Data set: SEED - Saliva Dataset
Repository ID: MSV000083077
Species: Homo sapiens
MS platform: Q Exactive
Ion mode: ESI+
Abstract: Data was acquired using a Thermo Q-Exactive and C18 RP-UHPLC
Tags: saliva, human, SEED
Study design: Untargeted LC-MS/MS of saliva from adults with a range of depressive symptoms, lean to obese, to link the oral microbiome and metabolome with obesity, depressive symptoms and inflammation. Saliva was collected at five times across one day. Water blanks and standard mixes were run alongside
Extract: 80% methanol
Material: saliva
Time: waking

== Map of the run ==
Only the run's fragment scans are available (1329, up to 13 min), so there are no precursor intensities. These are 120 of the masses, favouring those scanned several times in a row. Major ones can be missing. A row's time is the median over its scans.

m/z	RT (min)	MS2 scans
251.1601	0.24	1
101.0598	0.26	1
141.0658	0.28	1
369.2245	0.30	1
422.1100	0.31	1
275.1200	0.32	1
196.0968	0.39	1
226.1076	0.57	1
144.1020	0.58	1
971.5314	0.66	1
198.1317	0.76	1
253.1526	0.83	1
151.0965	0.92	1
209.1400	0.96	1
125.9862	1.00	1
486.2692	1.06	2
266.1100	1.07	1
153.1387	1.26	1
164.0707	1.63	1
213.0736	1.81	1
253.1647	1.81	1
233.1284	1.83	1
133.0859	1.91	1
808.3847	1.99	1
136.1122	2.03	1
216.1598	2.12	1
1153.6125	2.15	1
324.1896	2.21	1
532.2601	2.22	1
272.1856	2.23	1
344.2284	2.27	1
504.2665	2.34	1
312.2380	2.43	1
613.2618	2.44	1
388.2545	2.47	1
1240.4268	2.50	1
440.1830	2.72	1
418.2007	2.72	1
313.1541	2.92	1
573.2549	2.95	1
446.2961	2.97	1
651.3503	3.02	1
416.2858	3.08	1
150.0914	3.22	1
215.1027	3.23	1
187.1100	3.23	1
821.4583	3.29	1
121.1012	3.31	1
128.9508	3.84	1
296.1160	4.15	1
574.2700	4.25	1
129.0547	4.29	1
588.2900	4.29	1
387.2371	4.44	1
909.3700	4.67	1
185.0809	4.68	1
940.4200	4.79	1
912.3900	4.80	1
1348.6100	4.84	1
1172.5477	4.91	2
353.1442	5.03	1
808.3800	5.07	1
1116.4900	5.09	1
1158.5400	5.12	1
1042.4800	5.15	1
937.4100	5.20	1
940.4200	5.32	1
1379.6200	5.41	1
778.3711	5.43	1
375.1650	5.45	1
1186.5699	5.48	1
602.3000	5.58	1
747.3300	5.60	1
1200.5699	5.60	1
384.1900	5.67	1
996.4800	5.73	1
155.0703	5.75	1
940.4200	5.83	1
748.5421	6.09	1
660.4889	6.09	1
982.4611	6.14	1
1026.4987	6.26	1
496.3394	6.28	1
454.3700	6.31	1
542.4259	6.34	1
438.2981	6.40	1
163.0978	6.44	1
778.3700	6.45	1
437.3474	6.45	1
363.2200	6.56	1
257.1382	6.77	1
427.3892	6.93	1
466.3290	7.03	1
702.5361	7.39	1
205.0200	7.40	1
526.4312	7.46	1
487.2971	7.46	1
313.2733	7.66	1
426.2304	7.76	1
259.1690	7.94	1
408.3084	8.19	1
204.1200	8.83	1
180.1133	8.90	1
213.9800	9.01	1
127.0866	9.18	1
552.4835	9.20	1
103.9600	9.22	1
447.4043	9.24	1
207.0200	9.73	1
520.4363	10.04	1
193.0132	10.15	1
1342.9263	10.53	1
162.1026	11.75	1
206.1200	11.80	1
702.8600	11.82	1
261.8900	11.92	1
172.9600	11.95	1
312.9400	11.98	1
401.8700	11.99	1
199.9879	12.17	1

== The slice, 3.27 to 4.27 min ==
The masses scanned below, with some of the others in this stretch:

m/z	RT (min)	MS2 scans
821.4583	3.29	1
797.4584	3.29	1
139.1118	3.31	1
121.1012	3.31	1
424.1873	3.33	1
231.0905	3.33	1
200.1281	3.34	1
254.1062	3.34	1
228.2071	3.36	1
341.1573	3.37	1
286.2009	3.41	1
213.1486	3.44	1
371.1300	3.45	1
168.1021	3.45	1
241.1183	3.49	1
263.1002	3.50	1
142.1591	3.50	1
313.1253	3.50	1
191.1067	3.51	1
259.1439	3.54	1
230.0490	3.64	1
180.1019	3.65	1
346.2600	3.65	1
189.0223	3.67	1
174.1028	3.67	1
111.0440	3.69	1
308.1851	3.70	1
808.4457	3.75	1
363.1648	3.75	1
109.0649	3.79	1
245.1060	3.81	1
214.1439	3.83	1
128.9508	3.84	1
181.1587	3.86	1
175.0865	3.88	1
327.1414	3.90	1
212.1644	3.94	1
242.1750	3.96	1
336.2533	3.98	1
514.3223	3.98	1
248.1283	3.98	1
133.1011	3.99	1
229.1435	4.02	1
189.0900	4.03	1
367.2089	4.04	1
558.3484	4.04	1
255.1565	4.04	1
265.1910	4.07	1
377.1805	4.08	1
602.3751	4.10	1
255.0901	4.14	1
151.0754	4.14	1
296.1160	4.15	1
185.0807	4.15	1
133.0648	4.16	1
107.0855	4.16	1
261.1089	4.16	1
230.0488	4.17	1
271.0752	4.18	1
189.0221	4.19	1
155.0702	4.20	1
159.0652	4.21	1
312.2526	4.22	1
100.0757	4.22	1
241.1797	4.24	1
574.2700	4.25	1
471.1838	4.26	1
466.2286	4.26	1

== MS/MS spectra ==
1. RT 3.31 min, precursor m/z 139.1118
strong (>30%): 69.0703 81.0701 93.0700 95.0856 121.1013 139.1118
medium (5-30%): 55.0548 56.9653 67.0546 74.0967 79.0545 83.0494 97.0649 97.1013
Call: The ion is C9H15O+. (p = 1.00).
Fragment ions:
  55.0548: C4H7+ (C5H8O lost)
  67.0546: C5H7+ (C4H8O lost)
  69.0703: C5H9+ (C4H6O lost)
  79.0545: C6H7+ (C3H8O lost)
  81.0701: C6H9+ (C3H6O lost)
  83.0494: C5H7O+ (C4H8 lost)
  93.0700: C7H9+ (C2H6O lost)
  95.0856: C7H11+ (C2H4O lost)
  97.0649: C6H9O+ (C3H6 lost)
  97.1013: C7H13+ (C2H2O lost)
  121.1013: C9H13+ (H2O lost)
  139.1118: C9H15O+ (precursor)

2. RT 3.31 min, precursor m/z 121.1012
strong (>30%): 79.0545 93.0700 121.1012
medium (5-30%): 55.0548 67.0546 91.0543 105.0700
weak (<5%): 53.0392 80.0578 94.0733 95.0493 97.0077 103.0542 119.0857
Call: The ion is C9H13+. (p = 1.00).
Fragment ions:
  55.0548: C4H7+ (C5H6 lost)
  67.0546: C5H7+ (C4H6 lost)
  79.0545: C6H7+ (C3H6 lost)
  91.0543: C7H7+ (C2H6 lost)
  93.0700: C7H9+ (C2H4 lost)
  105.0700: C8H9+ (CH4 lost)
  121.1012: C9H13+ (precursor)

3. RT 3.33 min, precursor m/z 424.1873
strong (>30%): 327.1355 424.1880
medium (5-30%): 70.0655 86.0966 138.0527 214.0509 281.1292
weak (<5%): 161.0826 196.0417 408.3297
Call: Ion C18H31N3NaO5S+, likely [M+Na]+ of C18H31N3O5S; structure open. (p = 0.79). Likely class: Carboxylic acids and derivatives. This ion alone may not settle the call.
Fragment ions:
  70.0655: C4H8N+
  86.0966: C5H12N+
  138.0527: C5H9NNaO2+
  281.1292: C12H22N2NaO2S+ (C6H9NO3 lost)
  327.1355: C13H24N2NaO4S+ (C5H7NO lost)
  424.1880: C18H31N3NaO5S+ (precursor)

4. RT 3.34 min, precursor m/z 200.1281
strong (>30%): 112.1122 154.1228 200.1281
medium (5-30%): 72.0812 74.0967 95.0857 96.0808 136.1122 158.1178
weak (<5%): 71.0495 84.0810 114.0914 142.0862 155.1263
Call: Ion C10H18NO3+, likely [M+H]+ of C10H17NO3; structure open. (p = 0.75).
Candidates for C10H17NO3 [M+H]+, with the chance of each:
  0.45 3-methyl-2-[[(Z)-4-oxopent-2-en-2-yl]amino]butanoic acid, CC(=O)C=C(C)NC(C(=O)O)C(C)C
  0.55 not listed
Fragment ions:
  71.0495: C4H7O+ (C6H11NO2 lost)
  72.0812: C4H10N+ (C6H8O3 lost)
  74.0967: C4H12N+ (C6H6O3 lost)
  95.0857: C7H11+ (C3H7NO3 lost)
  96.0808: C6H10N+ (C4H8O3 lost)
  112.1122: C7H14N+ (C3H4O3 lost)
  136.1122: C9H14N+ (CH2O2 + H2O lost)
  154.1228: C9H16NO+ (CH2O2 lost)
  158.1178: C8H16NO2+ (C2H2O lost)
  200.1281: C10H18NO3+ (precursor)

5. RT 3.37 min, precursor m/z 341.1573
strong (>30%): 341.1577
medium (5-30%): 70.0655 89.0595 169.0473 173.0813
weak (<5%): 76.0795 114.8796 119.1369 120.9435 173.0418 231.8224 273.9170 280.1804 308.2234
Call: Low-mass fragments fit 89.0595 C4H9O2+, 70.0655 C4H8N+. Often a marker: 89.0595 (polyethylene glycol unit), 70.0655 (proline immonium); isomers are possible. No formula scored well. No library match.

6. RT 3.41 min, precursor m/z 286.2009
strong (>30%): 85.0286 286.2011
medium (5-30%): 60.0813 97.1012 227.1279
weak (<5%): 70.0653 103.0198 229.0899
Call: Level 3: CAR 8:1 | C15H27NO4 | [M+H]+. Double-bond position and branching are not determined.
Fragment ions:
  60.0813: C3H10N+
  85.0286: C4H5O2+
  97.1012: C7H13+ (C8H15NO4 lost)
  227.1279: C12H19O4+ (C3H9N lost)
  286.2011: C15H28NO4+ (precursor)

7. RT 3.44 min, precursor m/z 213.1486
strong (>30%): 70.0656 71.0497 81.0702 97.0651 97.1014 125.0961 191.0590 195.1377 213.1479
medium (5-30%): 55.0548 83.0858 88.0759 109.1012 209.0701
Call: Neutral losses: H2O to 195.1377. Low-mass fragments fit 125.0961 C8H13O+, 109.1012 C8H13+, 97.1014 C7H13+, 97.0651 C6H9O+, 83.0858 C6H11+, 81.0702 C6H9+, 71.0497 C4H7O+, 55.0548 C4H7+. No formula scored well. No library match.

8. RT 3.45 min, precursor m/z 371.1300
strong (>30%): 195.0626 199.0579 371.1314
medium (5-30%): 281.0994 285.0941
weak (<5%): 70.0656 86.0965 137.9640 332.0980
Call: Tentative composition C15H24NaO9+. (p = 0.68).
Candidates for C15H24O9 [M+Na]+, with the chance of each:
  0.15 CC(CC(=O)O)OC(=O)CC(C)OC(=O)CC(C)OC(=O)CCO (in silico)
  0.06 CC(O)CC(=O)OC(C)CC(=O)OC(C)CC(=O)OC(C)C(=O)O
  0.79 not listed
Fragment ions:
  195.0626: C8H12NaO4+ (C7H12O5 lost)
  199.0579: C7H12NaO5+ (C8H12O4 lost)
  281.0994: C12H18NaO6+ (C3H6O3 lost)
  285.0941: C11H18NaO7+ (C4H6O2 lost)
  371.1314: C15H24NaO9+ (precursor)

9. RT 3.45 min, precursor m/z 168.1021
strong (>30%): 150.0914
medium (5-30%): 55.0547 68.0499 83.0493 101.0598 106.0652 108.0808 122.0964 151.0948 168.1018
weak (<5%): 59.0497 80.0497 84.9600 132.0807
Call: Ion C9H14NO2+, likely [M+H]+ of C9H13NO2; structure open. (p = 0.99).
Candidates for C9H13NO2 [M+H]+, with the chance of each:
  0.45 5-pyrrol-1-ylpentanoic acid, O=C(O)CCCCn1cccc1
  0.07 3-methyl-4-(1H-pyrrol-2-yl)butanoic acid, CC(CC(=O)O)Cc1ccc[nH]1
  0.05 3-methyl-4-(1H-pyrrol-3-yl)butanoic acid, CC(CC(=O)O)Cc1cc[nH]c1
  0.04 3-methyl-4-pyrrol-1-ylbutanoic acid, CC(CC(=O)O)Cn1cccc1
  0.39 not listed
Fragment ions:
  55.0547: C4H7+ (C5H7NO2 lost)
  68.0499: C4H6N+ (C5H8O2 lost)
  83.0493: C5H7O+ (C4H7NO lost)
  101.0598: C5H9O2+ (C4H5N lost)
  106.0652: C7H8N+ (C2H6O2 lost)
  108.0808: C7H10N+ (C2H4O2 lost)
  122.0964: C8H12N+ (CH2O2 lost)
  132.0807: C9H10N+ (2 H2O lost)
  150.0914: C9H12NO+ (H2O lost)
  168.1018: C9H14NO2+ (precursor)

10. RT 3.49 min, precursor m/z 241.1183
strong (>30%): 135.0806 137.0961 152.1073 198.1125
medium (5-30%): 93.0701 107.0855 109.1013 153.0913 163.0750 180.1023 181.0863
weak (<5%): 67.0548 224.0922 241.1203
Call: Ion C11H17N2O4+, likely [M+H]+ of C11H16N2O4; structure open. (p = 0.92).
Candidates for C11H16N2O4 [M+H]+, with the chance of each:
  0.08 CC1=C(C)CC(C(=O)O)(C(=O)NC(N)=O)CC1
  0.06 CC12CCC(C(=O)NC(N)=O)(OC1=O)C2(C)C (in silico)
  0.86 not listed
Fragment ions:
  67.0548: C5H7+ (C6H10N2O4 lost)
  93.0701: C7H9+ (C4H8N2O4 lost)
  107.0855: C8H11+ (C3H6N2O4 lost)
  109.1013: C8H13+ (C3H4N2O4 lost)
  135.0806: C9H11O+ (C2H6N2O3 lost)
  137.0961: C9H13O+ (C2H4N2O3 lost)
  152.1073: C9H14NO+ (C2H3NO3 lost)
  153.0913: C9H13O2+ (C2H4N2O2 lost)
  163.0750: C10H11O2+ (CH6N2O2 lost)
  180.1023: C10H14NO2+ (CH3NO2 lost)
  181.0863: C10H13O3+ (CH4N2O lost)
  198.1125: C10H16NO3+ (HNCO lost)
  224.0922: C11H14NO4+ (NH3 lost)
  241.1203: C11H17N2O4+ (precursor)

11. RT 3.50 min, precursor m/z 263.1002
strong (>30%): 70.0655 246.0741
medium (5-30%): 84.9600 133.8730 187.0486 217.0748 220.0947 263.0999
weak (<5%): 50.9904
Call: Elutes with scan 10, and together they fit one molecule, C11H16N2O4, as [M+H]+ there and [M+Na]+ here. The ion is then C11H16N2NaO4+.
Fragment ions:
  70.0655: C4H8N+ (C7H8NNaO4 lost)
  187.0486: C8H8N2NaO2+ (C3H8O2 lost)
  220.0947: C10H15NNaO3+ (HNCO lost)
  246.0741: C11H13NNaO4+ (NH3 lost)
  263.0999: C11H16N2NaO4+ (precursor)

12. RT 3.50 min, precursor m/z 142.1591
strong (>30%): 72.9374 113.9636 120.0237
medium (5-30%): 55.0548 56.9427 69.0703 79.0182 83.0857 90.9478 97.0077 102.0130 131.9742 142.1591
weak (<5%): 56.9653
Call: The ion is C9H20N+. This scan alone may not settle the call. Much of the strong signal is not assigned to this ion.

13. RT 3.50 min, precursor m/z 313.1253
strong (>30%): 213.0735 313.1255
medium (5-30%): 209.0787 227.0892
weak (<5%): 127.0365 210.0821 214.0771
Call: Ion C13H22NaO7+, likely [M+Na]+ of C13H22O7; structure open. (p = 0.97).
Candidates for C13H22O7 [M+Na]+, with the chance of each:
  0.13 COC(=O)CC(C)OC(=O)CC(C)OC(=O)CC(C)O
  0.87 not listed
Fragment ions:
  127.0365: C4H8NaO3+ (C9H14O4 lost)
  209.0787: C9H14NaO4+ (C4H8O3 lost)
  213.0735: C8H14NaO5+ (C5H8O2 lost)
  227.0892: C9H16NaO5+ (C4H6O2 lost)
  313.1255: C13H22NaO7+ (precursor)

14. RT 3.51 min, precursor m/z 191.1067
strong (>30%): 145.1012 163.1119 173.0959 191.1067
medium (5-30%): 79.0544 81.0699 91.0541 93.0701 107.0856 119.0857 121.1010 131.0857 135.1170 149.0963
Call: The ion is C12H15O2+. (p = 1.00).
Candidates, with the chance of each:
  0.09 CCC=Cc1oc(O)c2c1CCC=C2 as [M+H]+
  0.05 O=C1CC2CCC(=O)C2CC=CCCO1 as [M+H-H2O]+
  0.04 O=C(O)CCCCCCC1=CC=CC1=O as [M+H-H2O]+ (in silico)
  0.82 not listed
Fragment ions:
  79.0544: C6H7+ (C6H8O2 lost)
  81.0699: C6H9+ (C6H6O2 lost)
  91.0541: C7H7+ (C5H8O2 lost)
  93.0701: C7H9+ (C5H6O2 lost)
  107.0856: C8H11+ (C4H4O2 lost)
  119.0857: C9H11+ (C3H4O2 lost)
  121.1010: C9H13+ (C3H2O2 lost)
  131.0857: C10H11+ (C2H4O2 lost)
  135.1170: C10H15+ (C2O2 lost)
  145.1012: C11H13+ (CH2O2 lost)
  149.0963: C10H13O+ (C2H2O lost)
  163.1119: C11H15O+ (CO lost)
  173.0959: C12H13O+ (H2O lost)
  191.1067: C12H15O2+ (precursor)

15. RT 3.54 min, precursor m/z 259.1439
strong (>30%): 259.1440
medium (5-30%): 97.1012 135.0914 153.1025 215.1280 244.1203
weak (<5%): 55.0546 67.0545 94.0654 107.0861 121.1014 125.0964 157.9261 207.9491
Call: Ion C15H19N2O2+, likely [M+H]+ of C15H18N2O2; structure open. (p = 0.94). Likely class: Phenols.
Candidates for C15H18N2O2 [M+H]+, with the chance of each:
  0.13 COc1cc(Cc2nc(C)c(C)nc2C)ccc1O (in silico)
  0.04 COc1ccc(Cc2nc(C)c(C)nc2C)cc1O (in silico)
  0.83 not listed
Fragment ions:
  55.0546: C4H7+
  67.0545: C5H7+ (C10H12N2O2 lost)
  94.0654: C6H8N+ (C9H11NO2 lost)
  97.1012: C7H13+ (C8H6N2O2 lost)
  107.0861: C8H11+ (C7H8N2O2 lost)
  121.1014: C9H13+ (C6H6N2O2 lost)
  125.0964: C8H13O+ (C7H6N2O lost)
  135.0914: C8H11N2+ (C7H8O2 lost)
  153.1025: C8H13N2O+ (C7H6O lost)
  244.1203: C14H16N2O2+•
  259.1440: C15H19N2O2+ (precursor)

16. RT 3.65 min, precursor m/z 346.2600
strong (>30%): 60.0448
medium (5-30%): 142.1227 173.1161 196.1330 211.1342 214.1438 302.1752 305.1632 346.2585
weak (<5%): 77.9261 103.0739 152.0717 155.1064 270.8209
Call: Low-mass fragments fit 142.1227 C8H16NO+, 60.0448 C2H6NO+. Candidate ion formulas, none certain: C18H36NO5+, score 0.17. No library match.

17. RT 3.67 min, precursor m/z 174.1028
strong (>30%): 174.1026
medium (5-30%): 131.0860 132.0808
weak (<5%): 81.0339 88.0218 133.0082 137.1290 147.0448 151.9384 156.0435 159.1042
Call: Tentative composition C10H12N3+.

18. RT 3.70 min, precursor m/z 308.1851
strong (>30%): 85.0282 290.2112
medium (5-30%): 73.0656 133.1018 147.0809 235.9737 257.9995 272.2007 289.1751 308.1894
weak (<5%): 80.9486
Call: Tentative composition C17H26NO4+. This scan alone may not settle the call. Much of the strong signal is not assigned to this ion.

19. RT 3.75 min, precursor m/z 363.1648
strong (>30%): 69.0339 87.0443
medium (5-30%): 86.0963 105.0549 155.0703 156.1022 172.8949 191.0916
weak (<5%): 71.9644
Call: [M+H]+ of C16H26O9, probably CC(O)CC(=O)OC(C)CC(=O)OC(C)CC(=O)OC(C)CC(=O)O. (p = 0.71). Likely class: Carboxylic acids and derivatives.
Candidates for C16H26O9 [M+H]+, with the chance of each:
  0.71 CC(O)CC(=O)OC(C)CC(=O)OC(C)CC(=O)OC(C)CC(=O)O
  0.29 not listed
Fragment ions:
  69.0339: C4H5O+
  87.0443: C4H7O2+
  105.0549: C4H9O3+
  155.0703: C8H11O3+
  191.0916: C8H15O5+ (C8H12O4 lost)

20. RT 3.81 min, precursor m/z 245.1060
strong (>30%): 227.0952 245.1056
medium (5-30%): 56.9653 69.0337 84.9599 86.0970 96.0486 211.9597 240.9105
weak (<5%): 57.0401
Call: Neutral losses: H2O to 227.0952. Low-mass fragments fit 86.0970 C5H12N+, 69.0337 C4H5O+. No formula scored well. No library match.

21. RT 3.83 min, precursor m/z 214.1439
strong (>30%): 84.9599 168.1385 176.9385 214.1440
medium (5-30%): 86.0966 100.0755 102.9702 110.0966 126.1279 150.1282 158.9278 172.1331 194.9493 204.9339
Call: Ion C11H20NO3+, likely [M+H]+ of C11H19NO3; structure open. (p = 0.84). Likely class: Carboxylic acids and derivatives.
Candidates for C11H19NO3 [M+H]+, with the chance of each:
  0.18 4-methyl-2-[[(Z)-4-oxopent-2-en-2-yl]amino]pentanoic acid, CC(=O)C=C(C)NC(CC(C)C)C(=O)O
  0.03 CCC(C)C(NC(C)=CC(C)=O)C(=O)O (in silico)
  0.79 not listed
Fragment ions:
  86.0966: C5H12N+ (C6H8O3 lost)
  100.0755: C5H10NO+ (C6H10O2 lost)
  110.0966: C7H12N+ (C4H8O3 lost)
  126.1279: C8H16N+ (C3H4O3 lost)
  150.1282: C10H16N+ (CH2O2 + H2O lost)
  168.1385: C10H18NO+ (CH2O2 lost)
  172.1331: C9H18NO2+ (C2H2O lost)
  214.1440: C11H20NO3+ (precursor)

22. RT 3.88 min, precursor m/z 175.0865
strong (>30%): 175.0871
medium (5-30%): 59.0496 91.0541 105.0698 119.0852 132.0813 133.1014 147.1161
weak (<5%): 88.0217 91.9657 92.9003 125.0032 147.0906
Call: Ion C10H11N2O+, likely [M+H]+ of C10H10N2O; structure open. (p = 0.86).
Fragment ions:
  59.0496: C3H7O+ (C7H4N2 lost)
  91.0541: C7H7+ (C3H4N2O lost)
  105.0698: C8H9+ (C2H2N2O lost)
  119.0852: C9H11+ (CN2O lost)
  132.0813: C9H10N+ (HNCO lost)
  175.0871: C10H11N2O+ (precursor)

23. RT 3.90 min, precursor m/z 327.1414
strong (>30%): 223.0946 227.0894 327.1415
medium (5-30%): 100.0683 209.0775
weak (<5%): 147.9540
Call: Tentative composition C14H24NaO7+. (p = 0.89).
Fragment ions:
  223.0946: C10H16NaO4+ (C4H8O3 lost)
  227.0894: C9H16NaO5+ (C5H8O2 lost)
  327.1415: C14H24NaO7+ (precursor)

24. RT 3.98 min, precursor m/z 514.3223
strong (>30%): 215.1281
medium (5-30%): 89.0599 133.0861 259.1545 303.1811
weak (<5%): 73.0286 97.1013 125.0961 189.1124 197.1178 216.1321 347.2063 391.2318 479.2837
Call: Ion C23H48NO11+, likely [M+NH4]+ of C23H44O11; structure open. (p = 0.88).
Candidates for C23H44O11 [M+NH4]+, with the chance of each:
  0.15 O=C(O)CCCCCCCC(=O)OCCOCCOCCOCCOCCOCCOCCO (in silico)
  0.07 O=C(CCCCCCCC(=O)OCCOCCOCCOCCO)OCCOCCOCCO (in silico)
  0.78 not listed
Fragment ions:
  89.0599: C4H9O2+
  133.0861: C6H13O3+
  215.1281: C11H19O4+
  259.1545: C13H23O5+

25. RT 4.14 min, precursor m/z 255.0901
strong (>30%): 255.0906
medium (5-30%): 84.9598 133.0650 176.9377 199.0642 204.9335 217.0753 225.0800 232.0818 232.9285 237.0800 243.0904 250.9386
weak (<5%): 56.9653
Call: Neutral losses: H2O to 237.0800, CH2O to 225.0800. No formula scored well. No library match.

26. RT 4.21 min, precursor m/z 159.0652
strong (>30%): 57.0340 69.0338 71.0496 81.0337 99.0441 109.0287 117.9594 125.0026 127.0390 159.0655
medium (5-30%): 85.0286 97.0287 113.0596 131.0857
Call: The ion is C7H11O4+. (p = 1.00).
Fragment ions:
  57.0340: C3H5O+ (C4H6O3 lost)
  69.0338: C4H5O+ (C3H6O3 lost)
  71.0496: C4H7O+ (C3H4O3 lost)
  81.0337: C5H5O+ (C2H6O3 lost)
  85.0286: C4H5O2+ (C3H6O2 lost)
  97.0287: C5H5O2+ (C2H6O2 lost)
  99.0441: C5H7O2+ (C2H4O2 lost)
  109.0287: C6H5O2+
  113.0596: C6H9O2+ (CH2O2 lost)
  127.0390: C6H7O3+ (CH4O lost)
  159.0655: C7H11O4+ (precursor)

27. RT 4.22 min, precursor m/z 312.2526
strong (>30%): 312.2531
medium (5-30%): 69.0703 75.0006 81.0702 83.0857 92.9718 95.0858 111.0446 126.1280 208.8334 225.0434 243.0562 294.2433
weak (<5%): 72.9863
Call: Tentative composition C18H34NO3+. (p = 0.76).
Fragment ions:
  69.0703: C5H9+
  81.0702: C6H9+
  83.0857: C6H11+
  95.0858: C7H11+
  111.0446: C6H7O2+
  126.1280: C8H16N+ (C10H18O3 lost)
  294.2433: C18H32NO2+ (H2O lost)
  312.2531: C18H34NO3+ (precursor)

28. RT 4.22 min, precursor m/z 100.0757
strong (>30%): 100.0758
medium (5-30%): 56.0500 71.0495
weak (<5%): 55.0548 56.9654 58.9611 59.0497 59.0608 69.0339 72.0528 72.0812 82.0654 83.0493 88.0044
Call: The ion is C5H10NO+. (p = 1.00).
Fragment ions:
  55.0548: C4H7+ (CH3NO lost)
  56.0500: C3H6N+ (C2H4O lost)
  59.0497: C3H7O+ (C2H3N lost)
  69.0339: C4H5O+ (CH5N lost)
  71.0495: C4H7O+ (CH3N lost)
  72.0812: C4H10N+ (CO lost)
  82.0654: C5H8N+ (H2O lost)
  83.0493: C5H7O+ (NH3 lost)
  100.0758: C5H10NO+ (precursor)

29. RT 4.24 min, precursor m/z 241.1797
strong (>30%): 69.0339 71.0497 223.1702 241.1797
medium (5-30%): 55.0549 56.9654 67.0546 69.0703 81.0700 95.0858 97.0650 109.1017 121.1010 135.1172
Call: The ion is C14H25O3+. (p = 0.99).
Fragment ions:
  55.0549: C4H7+ (C10H18O3 lost)
  67.0546: C5H7+ (C9H18O3 lost)
  69.0339: C4H5O+ (C10H20O2 lost)
  69.0703: C5H9+ (C9H16O3 lost)
  71.0497: C4H7O+ (C10H18O2 lost)
  81.0700: C6H9+ (C8H16O3 lost)
  95.0858: C7H11+ (C7H14O3 lost)
  97.0650: C6H9O+ (C8H16O2 lost)
  109.1017: C8H13+ (C6H12O3 lost)
  121.1010: C9H13+ (C5H12O3 lost)
  135.1172: C10H15+ (C4H10O3 lost)
  223.1702: C14H23O2+ (H2O lost)
  241.1797: C14H25O3+ (precursor)

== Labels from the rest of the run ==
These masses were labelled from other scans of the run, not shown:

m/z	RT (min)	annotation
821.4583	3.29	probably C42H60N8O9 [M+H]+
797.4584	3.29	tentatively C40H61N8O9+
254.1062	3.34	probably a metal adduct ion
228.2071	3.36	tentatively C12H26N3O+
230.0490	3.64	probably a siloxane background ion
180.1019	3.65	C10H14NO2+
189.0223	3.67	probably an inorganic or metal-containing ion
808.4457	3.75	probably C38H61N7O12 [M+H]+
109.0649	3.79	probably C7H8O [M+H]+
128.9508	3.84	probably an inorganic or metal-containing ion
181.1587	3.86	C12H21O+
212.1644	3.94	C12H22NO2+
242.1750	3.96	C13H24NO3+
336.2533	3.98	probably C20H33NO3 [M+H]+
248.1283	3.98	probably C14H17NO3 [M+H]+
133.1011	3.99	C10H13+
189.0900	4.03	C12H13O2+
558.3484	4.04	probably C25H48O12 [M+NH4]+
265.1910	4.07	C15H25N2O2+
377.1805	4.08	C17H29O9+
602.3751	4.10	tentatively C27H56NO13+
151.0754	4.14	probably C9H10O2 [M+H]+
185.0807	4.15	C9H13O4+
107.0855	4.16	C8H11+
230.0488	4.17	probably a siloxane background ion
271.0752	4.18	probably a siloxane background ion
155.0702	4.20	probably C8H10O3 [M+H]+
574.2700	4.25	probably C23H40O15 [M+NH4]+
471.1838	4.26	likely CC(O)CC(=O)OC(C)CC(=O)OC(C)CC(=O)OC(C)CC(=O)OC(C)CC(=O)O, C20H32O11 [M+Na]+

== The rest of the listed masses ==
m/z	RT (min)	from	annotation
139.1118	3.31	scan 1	C9H15O+
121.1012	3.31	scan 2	C9H13+
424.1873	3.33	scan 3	probably C18H31N3O5S [M+Na]+
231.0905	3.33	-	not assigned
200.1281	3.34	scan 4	probably C10H17NO3 [M+H]+
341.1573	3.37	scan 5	not assigned
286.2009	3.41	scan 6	CAR 8:1, C15H27NO4 [M+H]+
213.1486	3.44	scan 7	not assigned
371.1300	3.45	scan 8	tentatively C15H24NaO9+
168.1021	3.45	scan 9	probably C9H13NO2 [M+H]+
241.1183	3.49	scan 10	probably C11H16N2O4 [M+H]+
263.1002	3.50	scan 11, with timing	probably [M+Na]+ of the molecule that gives 241.1183 (C11H16N2O4)
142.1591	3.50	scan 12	probably C9H20N+ (the spectrum may be mixed)
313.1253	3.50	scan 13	probably C13H22O7 [M+Na]+
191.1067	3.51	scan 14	C12H15O2+
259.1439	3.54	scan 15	probably C15H18N2O2 [M+H]+
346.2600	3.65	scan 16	not assigned
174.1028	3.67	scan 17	tentatively C10H12N3+
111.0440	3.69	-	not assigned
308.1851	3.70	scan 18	tentatively C17H26NO4+ (the spectrum may be mixed)
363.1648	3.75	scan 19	likely CC(O)CC(=O)OC(C)CC(=O)OC(C)CC(=O)OC(C)CC(=O)O, C16H26O9 [M+H]+
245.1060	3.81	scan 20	not assigned
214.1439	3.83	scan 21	probably C11H19NO3 [M+H]+
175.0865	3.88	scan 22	probably C10H10N2O [M+H]+
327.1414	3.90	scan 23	tentatively C14H24NaO7+
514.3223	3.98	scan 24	probably C23H44O11 [M+NH4]+
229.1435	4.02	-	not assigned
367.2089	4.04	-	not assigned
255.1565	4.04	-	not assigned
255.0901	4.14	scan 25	not assigned
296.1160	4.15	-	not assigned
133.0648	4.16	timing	probably [M+H-H2O]+ of the molecule that gives 151.0754 (C9H10O2)
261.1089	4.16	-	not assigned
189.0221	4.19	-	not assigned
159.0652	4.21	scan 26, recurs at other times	C7H11O4+ (perhaps background, or a peak's tail)
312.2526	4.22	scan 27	tentatively C18H34NO3+
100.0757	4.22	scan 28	C5H10NO+
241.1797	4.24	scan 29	C14H25O3+
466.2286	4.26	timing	probably [M+NH4]+ of the molecule that gives 471.1838 (C20H32O11)

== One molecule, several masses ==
- At 3.49 min, 2 masses probably come from one molecule, C11H16N2O4: 241.1183 [M+H]+ and 263.1002 [M+Na]+.
- At 4.14 min, 2 masses probably come from one molecule, C9H10O2: 151.0754 [M+H]+ and 133.0648 [M+H-H2O]+.
- At 4.26 min, 2 masses probably come from one molecule, likely CC(O)CC(=O)OC(C)CC(=O)OC(C)CC(=O)OC(C)CC(=O)OC(C)CC(=O)O (C20H32O11): 471.1838 [M+Na]+ and 466.2286 [M+NH4]+.